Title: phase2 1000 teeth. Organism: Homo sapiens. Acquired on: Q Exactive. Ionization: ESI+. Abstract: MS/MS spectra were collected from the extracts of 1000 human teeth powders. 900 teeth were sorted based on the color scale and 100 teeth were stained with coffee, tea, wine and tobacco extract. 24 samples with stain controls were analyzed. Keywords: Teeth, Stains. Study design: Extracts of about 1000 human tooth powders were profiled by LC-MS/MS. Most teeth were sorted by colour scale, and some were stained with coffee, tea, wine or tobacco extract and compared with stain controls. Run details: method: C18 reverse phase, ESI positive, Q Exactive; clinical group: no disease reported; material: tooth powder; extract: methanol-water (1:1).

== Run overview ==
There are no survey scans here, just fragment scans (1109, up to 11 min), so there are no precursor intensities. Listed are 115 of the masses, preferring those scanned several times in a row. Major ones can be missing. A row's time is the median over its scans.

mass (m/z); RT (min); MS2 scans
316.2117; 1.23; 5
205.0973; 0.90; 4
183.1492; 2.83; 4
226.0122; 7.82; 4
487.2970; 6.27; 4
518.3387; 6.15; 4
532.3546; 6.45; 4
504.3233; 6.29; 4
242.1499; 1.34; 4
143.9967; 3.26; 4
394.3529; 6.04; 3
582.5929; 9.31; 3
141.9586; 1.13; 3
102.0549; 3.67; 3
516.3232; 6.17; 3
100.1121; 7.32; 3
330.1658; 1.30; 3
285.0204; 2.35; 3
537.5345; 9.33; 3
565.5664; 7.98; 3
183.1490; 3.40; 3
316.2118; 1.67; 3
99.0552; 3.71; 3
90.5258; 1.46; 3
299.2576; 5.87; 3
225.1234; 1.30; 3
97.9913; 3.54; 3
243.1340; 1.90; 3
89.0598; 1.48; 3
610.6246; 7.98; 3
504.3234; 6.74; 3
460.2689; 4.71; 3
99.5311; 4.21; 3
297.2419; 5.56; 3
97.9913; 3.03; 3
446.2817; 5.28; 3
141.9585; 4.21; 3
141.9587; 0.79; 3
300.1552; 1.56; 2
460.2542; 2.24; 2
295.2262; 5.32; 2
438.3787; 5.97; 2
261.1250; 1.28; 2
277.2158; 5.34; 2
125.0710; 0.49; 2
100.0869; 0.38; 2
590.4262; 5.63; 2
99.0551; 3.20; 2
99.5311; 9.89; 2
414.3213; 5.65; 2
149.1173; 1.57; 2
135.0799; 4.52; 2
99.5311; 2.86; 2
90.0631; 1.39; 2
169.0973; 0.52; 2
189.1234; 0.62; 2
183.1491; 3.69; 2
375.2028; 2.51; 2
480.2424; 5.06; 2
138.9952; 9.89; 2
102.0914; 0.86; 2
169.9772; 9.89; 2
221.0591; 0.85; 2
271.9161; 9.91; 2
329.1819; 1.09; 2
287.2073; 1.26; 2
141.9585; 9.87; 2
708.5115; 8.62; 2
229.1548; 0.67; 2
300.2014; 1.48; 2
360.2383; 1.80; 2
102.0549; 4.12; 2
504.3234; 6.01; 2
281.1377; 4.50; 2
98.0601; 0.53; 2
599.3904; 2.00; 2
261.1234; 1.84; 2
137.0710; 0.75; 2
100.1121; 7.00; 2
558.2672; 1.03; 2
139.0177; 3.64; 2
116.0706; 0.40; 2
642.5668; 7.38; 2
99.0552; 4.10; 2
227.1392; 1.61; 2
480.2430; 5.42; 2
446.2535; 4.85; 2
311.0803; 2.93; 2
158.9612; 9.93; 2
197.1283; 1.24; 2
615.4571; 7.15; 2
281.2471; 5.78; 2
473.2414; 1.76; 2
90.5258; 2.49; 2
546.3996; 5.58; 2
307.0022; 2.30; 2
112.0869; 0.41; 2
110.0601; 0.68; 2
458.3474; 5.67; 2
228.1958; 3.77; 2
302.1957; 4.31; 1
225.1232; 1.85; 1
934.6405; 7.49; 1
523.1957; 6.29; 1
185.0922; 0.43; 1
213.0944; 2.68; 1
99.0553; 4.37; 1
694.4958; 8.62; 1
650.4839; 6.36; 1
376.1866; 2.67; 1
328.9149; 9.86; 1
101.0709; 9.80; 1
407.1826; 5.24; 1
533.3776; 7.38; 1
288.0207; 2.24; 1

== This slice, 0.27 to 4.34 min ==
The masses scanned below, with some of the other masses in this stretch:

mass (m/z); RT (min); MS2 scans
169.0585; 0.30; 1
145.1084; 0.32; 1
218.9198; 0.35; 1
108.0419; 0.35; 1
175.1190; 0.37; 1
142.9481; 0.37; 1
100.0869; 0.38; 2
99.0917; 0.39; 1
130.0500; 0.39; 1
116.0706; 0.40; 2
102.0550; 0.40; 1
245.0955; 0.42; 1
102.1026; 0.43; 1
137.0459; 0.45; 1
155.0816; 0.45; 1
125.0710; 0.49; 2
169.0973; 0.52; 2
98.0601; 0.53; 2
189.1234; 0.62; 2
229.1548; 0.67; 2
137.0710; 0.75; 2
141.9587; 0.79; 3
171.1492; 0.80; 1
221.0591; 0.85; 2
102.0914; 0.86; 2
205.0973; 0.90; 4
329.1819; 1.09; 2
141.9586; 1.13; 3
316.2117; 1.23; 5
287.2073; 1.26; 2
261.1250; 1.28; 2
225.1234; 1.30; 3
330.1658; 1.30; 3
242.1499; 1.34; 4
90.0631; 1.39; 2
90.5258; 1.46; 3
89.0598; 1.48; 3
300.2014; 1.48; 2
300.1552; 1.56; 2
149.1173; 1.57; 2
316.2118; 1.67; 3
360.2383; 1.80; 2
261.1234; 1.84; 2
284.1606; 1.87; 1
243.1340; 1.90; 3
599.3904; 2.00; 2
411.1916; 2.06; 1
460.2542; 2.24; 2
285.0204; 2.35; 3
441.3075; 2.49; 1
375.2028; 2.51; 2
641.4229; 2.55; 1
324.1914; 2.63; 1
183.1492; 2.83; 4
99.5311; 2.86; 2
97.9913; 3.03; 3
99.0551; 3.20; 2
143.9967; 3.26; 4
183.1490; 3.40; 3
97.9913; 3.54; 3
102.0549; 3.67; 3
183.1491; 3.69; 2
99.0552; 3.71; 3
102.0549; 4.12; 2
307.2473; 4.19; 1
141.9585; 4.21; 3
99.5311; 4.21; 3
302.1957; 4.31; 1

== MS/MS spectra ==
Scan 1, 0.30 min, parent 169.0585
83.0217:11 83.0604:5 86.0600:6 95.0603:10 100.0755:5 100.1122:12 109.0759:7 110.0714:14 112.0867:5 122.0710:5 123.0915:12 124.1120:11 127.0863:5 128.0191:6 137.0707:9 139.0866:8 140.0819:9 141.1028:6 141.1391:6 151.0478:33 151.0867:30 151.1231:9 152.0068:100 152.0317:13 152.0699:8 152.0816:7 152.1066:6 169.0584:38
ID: Ion formula C5H10N2NaO3+; adduct and structure open. This ion alone may not settle the call.

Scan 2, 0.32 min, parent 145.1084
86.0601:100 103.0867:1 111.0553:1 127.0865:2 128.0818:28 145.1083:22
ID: Peaks explained: 128.0818 C5H10N3O+, 86.0601 C4H8NO+. [M+H]+ of C5H12N4O, probably 4-guanidinobutanamide, NC(=O)CCCN=C(N)N. Likely class: Carboxylic acids and derivatives.
Chance of each structure for C5H12N4O [M+H]+: 4-guanidinobutanamide, NC(=O)CCCN=C(N)N: 0.86; 4-(hydrazinylmethylideneamino)butanamide, NN=CNCCCC(N)=O: 0.04; other: 0.10

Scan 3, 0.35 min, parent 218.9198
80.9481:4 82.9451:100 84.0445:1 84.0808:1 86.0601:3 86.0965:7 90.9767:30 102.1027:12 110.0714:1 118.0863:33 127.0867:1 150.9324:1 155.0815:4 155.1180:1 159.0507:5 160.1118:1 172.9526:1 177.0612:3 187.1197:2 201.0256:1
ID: Not annotated.

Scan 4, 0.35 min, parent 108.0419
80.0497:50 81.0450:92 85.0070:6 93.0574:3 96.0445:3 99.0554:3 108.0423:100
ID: Unknown.

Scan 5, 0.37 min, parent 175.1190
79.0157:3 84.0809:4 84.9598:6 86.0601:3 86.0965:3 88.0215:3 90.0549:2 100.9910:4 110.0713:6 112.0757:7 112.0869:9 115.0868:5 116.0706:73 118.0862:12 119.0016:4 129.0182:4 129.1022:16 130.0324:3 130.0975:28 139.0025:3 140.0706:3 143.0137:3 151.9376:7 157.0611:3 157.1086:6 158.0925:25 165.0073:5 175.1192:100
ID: Peaks explained: 158.0925 C6H12N3O2+, 130.0975 C5H12N3O+, 116.0706 C5H10NO2+. [M+H]+ of C6H14N4O2; best candidate, uncertain: Arginine, NC(N)=NCCCC(N)C(=O)O.
Chance of each structure for C6H14N4O2 [M+H]+: Arginine, NC(N)=NCCCC(N)C(=O)O: 0.58; 2-amino-4-[carbamimidoyl(methyl)amino]butanoic acid, CN(CCC(N)C(=O)O)C(=N)N: 0.04; other: 0.38

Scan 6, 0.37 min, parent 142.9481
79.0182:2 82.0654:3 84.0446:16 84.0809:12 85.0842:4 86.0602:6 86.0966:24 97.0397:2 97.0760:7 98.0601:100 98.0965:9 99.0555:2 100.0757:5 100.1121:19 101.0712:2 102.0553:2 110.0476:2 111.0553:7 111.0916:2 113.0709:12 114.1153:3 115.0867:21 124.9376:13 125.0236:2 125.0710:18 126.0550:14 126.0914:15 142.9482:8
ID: Mass differences fit H2O to 124.9376.

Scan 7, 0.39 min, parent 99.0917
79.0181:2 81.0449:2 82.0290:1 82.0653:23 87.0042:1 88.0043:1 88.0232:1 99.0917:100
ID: Ion C5H11N2+, likely [M+H]+ of C5H10N2; structure open.

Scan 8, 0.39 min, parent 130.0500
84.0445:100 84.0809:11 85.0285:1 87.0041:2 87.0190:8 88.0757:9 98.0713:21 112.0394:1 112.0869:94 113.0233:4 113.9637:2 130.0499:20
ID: [M+H]+ of C5H7NO3, probably Pyroglutamic acid, O=C1CCC(C(=O)O)N1.

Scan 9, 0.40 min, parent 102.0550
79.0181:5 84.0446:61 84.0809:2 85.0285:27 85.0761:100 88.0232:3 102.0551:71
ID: Assigned product ions: 85.0285 C4H5O2+, 84.0446 C4H6NO+. Ion C4H8NO2+, likely [M+H]+ of C4H7NO2; structure open.

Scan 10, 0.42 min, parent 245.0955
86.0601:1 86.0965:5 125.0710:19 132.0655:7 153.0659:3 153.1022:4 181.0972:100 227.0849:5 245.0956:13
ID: [M+H]+ of C10H16N2O3S; a weak lead is Cyclo(L-Pro-OMet), C[S+]([O-])CCC1NC(=O)C2CCCN2C1=O or something close to it. Likely class: Carboxylic acids and derivatives.

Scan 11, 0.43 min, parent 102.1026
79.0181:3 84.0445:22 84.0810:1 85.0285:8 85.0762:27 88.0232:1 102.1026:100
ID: Ion C4H12N3+, likely [M+H]+ of C4H11N3; structure open.

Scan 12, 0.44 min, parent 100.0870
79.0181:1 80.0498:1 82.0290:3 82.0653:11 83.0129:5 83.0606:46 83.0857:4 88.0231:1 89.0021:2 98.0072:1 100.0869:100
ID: Ion C4H10N3+, likely [M+H]+ of C4H9N3; structure open. A better scan would help confirm this.

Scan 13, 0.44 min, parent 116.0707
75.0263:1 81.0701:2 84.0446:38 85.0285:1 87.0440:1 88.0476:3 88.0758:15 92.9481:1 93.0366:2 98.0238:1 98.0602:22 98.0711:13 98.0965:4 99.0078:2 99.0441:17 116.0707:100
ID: Assigned product ions: 99.0441 C5H7O2+, 98.0602 C5H8NO+, 88.0758 C4H10NO+, 84.0446 C4H6NO+. Ion C5H10NO2+, likely [M+H]+ of C5H9NO2; structure open.

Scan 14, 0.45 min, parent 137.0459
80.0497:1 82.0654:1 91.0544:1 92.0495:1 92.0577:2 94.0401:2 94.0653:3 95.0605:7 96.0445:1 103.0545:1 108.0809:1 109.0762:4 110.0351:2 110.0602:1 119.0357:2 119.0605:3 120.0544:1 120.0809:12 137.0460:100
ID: Assigned product ions: 119.0357 C5H3N4+, 110.0351 C4H4N3O+. Ion formula C5H5N4O+; adduct and structure open.

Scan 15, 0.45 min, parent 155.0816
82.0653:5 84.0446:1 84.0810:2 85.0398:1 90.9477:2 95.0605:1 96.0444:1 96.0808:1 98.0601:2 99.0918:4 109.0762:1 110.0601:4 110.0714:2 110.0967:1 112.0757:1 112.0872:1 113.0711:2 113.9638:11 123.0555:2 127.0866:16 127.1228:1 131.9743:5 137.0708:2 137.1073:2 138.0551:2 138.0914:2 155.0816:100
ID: Assigned ions: 127.0866 C6H11N2O+, 82.0653 C5H8N+. Ion C7H11N2O2+, likely [M+H]+ of C7H10N2O2; structure open.
Chance of each structure for C7H10N2O2 [M+H]+: Cyclo-prolylglycine, O=C1NCC(=O)N2CCCC12: 0.49; other: 0.51

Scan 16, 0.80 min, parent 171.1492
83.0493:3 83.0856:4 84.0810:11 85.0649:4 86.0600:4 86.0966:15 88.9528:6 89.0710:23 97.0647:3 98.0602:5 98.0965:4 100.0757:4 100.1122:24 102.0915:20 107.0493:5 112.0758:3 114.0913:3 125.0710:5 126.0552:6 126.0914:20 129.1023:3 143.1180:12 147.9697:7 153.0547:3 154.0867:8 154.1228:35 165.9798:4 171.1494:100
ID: Neutral losses: H3N (ammonia) to 154.1228. C9H18N2O, [M+H]+, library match (level 2). SMILES CC=CC(=O)NCCCCCN

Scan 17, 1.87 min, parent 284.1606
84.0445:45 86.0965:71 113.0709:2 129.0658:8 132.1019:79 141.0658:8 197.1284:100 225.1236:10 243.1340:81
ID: Tentative composition C13H22N3O4+. This ion alone may not settle the call.

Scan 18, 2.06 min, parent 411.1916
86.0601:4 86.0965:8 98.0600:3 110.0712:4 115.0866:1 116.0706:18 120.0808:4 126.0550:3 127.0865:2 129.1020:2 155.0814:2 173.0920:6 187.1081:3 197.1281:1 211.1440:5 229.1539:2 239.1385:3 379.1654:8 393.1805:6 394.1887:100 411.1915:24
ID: Fragments: 379.1654 C22H23N2O4+, 116.0706 C5H10NO2+. Ion C23H27N2O5+, likely [M+H]+ of C23H26N2O5; structure open.
Chance of each structure for C23H26N2O5 [M+H]+: Brucine N-oxide, COc1cc2c(cc1OC)C13CC[N+]4([O-])CC5=CCOC6CC(=O)N2C1C6C5CC34: 0.28; isobrucine N-oxide, COc1cc2c(cc1OC)C13CC[N+]4([O-])CC(=CCO)C(CC14)C1=CCC(=O)N2C13: 0.10; COc1cc2c(cc1OC)[N+]1([O-])C(=O)CC3OCC=C4CN5CCC26C5CC4C3C61: 0.04; other: 0.58

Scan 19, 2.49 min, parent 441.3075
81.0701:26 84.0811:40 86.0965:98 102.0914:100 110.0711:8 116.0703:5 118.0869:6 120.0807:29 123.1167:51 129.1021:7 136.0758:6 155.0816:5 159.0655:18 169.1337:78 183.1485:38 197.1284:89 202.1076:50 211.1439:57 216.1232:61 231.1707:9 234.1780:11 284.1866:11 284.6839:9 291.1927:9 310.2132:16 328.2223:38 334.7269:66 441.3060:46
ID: Assigned product ions: 102.0914 C5H12NO+, 86.0965 C5H12N+. Ion C22H41N4O5+, likely [M+H]+ of C22H40N4O5; structure open. Likely class: Polypeptides.

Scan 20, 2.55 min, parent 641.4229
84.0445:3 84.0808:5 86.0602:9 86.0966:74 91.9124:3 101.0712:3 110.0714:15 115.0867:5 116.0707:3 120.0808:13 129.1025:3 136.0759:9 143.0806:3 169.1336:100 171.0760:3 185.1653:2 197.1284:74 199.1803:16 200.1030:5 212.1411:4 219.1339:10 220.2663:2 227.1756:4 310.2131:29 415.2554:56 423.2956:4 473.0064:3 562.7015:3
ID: Peaks explained: 415.2554 C19H35N4O6+, 310.2131 C16H28N3O3+, 199.1803 C11H23N2O+, 197.1284 C10H17N2O2+, 169.1336 C9H17N2O+, 86.0966 C5H12N+. Ion C31H57N6O8+, likely [M+H]+ of C31H56N6O8; structure open. Likely class: Polypeptides.

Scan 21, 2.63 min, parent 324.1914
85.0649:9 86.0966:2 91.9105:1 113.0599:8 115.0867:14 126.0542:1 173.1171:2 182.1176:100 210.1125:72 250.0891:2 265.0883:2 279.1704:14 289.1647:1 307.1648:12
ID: Fragments: 307.1648 C16H23N2O4+, 279.1704 C15H23N2O3+, 210.1125 C11H16NO3+, 182.1176 C10H16NO2+, 115.0867 C5H11N2O+, 85.0649 C5H9O+. Ion C16H26N3O4+, likely [M+H]+ of C16H25N3O4; structure open.

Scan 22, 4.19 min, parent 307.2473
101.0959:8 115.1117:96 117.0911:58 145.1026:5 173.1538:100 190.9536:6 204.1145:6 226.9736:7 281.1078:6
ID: Assigned product ions: 173.1538 C10H21O2+, 115.1117 C7H15O+. Ion C16H35O5+, likely [M+H]+ of C16H34O5; structure open.

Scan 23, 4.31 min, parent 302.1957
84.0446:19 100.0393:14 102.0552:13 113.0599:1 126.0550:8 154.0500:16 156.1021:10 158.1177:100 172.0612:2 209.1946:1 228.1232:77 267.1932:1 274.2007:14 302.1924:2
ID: Fragments: 228.1232 C11H18NO4+, 158.1177 C8H16NO2+, 154.0500 C7H8NO3+, 84.0446 C4H6NO+. Ion C15H28NO5+, likely [M+H]+ of C15H27NO5; structure open.

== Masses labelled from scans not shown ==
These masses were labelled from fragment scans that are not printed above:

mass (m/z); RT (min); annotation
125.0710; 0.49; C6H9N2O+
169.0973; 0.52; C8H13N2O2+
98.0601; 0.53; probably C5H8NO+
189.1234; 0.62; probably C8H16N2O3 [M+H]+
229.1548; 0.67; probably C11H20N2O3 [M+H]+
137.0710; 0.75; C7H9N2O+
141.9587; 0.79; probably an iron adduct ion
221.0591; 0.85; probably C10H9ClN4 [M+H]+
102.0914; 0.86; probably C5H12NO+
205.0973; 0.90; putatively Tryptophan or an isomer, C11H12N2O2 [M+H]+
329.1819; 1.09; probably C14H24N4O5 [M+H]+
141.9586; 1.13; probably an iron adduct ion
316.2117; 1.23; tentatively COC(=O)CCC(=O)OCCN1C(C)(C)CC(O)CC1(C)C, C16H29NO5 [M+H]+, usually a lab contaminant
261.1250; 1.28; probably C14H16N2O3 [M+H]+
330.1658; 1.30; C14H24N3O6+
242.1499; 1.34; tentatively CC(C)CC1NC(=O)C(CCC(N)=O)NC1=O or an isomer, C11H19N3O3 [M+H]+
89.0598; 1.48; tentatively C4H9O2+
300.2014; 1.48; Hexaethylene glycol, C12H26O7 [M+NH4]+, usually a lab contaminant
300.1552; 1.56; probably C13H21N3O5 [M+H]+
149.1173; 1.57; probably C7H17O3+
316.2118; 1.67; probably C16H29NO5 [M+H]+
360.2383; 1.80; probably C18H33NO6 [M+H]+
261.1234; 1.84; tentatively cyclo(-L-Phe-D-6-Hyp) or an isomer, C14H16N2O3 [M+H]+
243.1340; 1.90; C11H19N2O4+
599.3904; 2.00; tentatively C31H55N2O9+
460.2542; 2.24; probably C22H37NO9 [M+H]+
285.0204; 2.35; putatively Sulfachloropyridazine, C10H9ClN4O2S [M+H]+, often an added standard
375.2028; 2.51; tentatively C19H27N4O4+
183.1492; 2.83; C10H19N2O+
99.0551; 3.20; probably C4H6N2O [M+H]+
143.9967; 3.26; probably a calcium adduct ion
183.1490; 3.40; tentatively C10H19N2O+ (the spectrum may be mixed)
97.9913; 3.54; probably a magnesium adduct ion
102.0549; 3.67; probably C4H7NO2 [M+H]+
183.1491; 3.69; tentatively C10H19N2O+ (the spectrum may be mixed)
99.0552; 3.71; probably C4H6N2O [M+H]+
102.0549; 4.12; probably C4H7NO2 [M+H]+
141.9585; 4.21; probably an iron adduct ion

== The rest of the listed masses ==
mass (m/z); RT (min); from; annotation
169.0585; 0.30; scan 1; probably C5H10N2NaO3+
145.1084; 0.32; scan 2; likely 4-guanidinobutanamide, C5H12N4O [M+H]+
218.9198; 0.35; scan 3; no label
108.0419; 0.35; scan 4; no label
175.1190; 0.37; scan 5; tentatively Arginine, C6H14N4O2 [M+H]+
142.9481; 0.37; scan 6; no label
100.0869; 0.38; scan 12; probably C4H9N3 [M+H]+
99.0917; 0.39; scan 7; probably C5H10N2 [M+H]+
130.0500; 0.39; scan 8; likely Pyroglutamic acid, C5H7NO3 [M+H]+
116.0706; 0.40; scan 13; probably C5H9NO2 [M+H]+
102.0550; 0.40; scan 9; probably C4H7NO2 [M+H]+
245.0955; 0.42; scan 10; tentatively Cyclo(L-Pro-OMet) or an isomer, C10H16N2O3S [M+H]+
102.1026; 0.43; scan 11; probably C4H11N3 [M+H]+
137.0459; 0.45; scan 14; probably C5H5N4O+
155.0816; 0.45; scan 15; probably C7H10N2O2 [M+H]+
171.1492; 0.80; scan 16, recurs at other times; putatively CC=CC(=O)NCCCCCN, C9H18N2O [M+H]+ (perhaps background, or a peak's tail)
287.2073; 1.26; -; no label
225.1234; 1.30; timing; probably [M+H-NH3]+ of the molecule that gives 242.1499 (tentatively CC(C)CC1NC(=O)C(CCC(N)=O)NC1=O or an isomer)
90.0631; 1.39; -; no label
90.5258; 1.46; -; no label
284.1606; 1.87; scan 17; tentatively C13H22N3O4+
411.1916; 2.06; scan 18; probably C23H26N2O5 [M+H]+
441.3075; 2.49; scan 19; probably C22H40N4O5 [M+H]+
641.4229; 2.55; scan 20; probably C31H56N6O8 [M+H]+
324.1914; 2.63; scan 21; probably C16H25N3O4 [M+H]+
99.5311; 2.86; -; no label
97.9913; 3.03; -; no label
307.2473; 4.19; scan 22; probably C16H34O5 [M+H]+
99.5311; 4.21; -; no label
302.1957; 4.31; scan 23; probably C15H27NO5 [M+H]+

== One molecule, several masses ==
- At 1.34 min, 2 masses probably come from one molecule, tentatively CC(C)CC1NC(=O)C(CCC(N)=O)NC1=O or an isomer (C11H19N3O3): 242.1499 [M+H]+ and 225.1234 [M+H-NH3]+.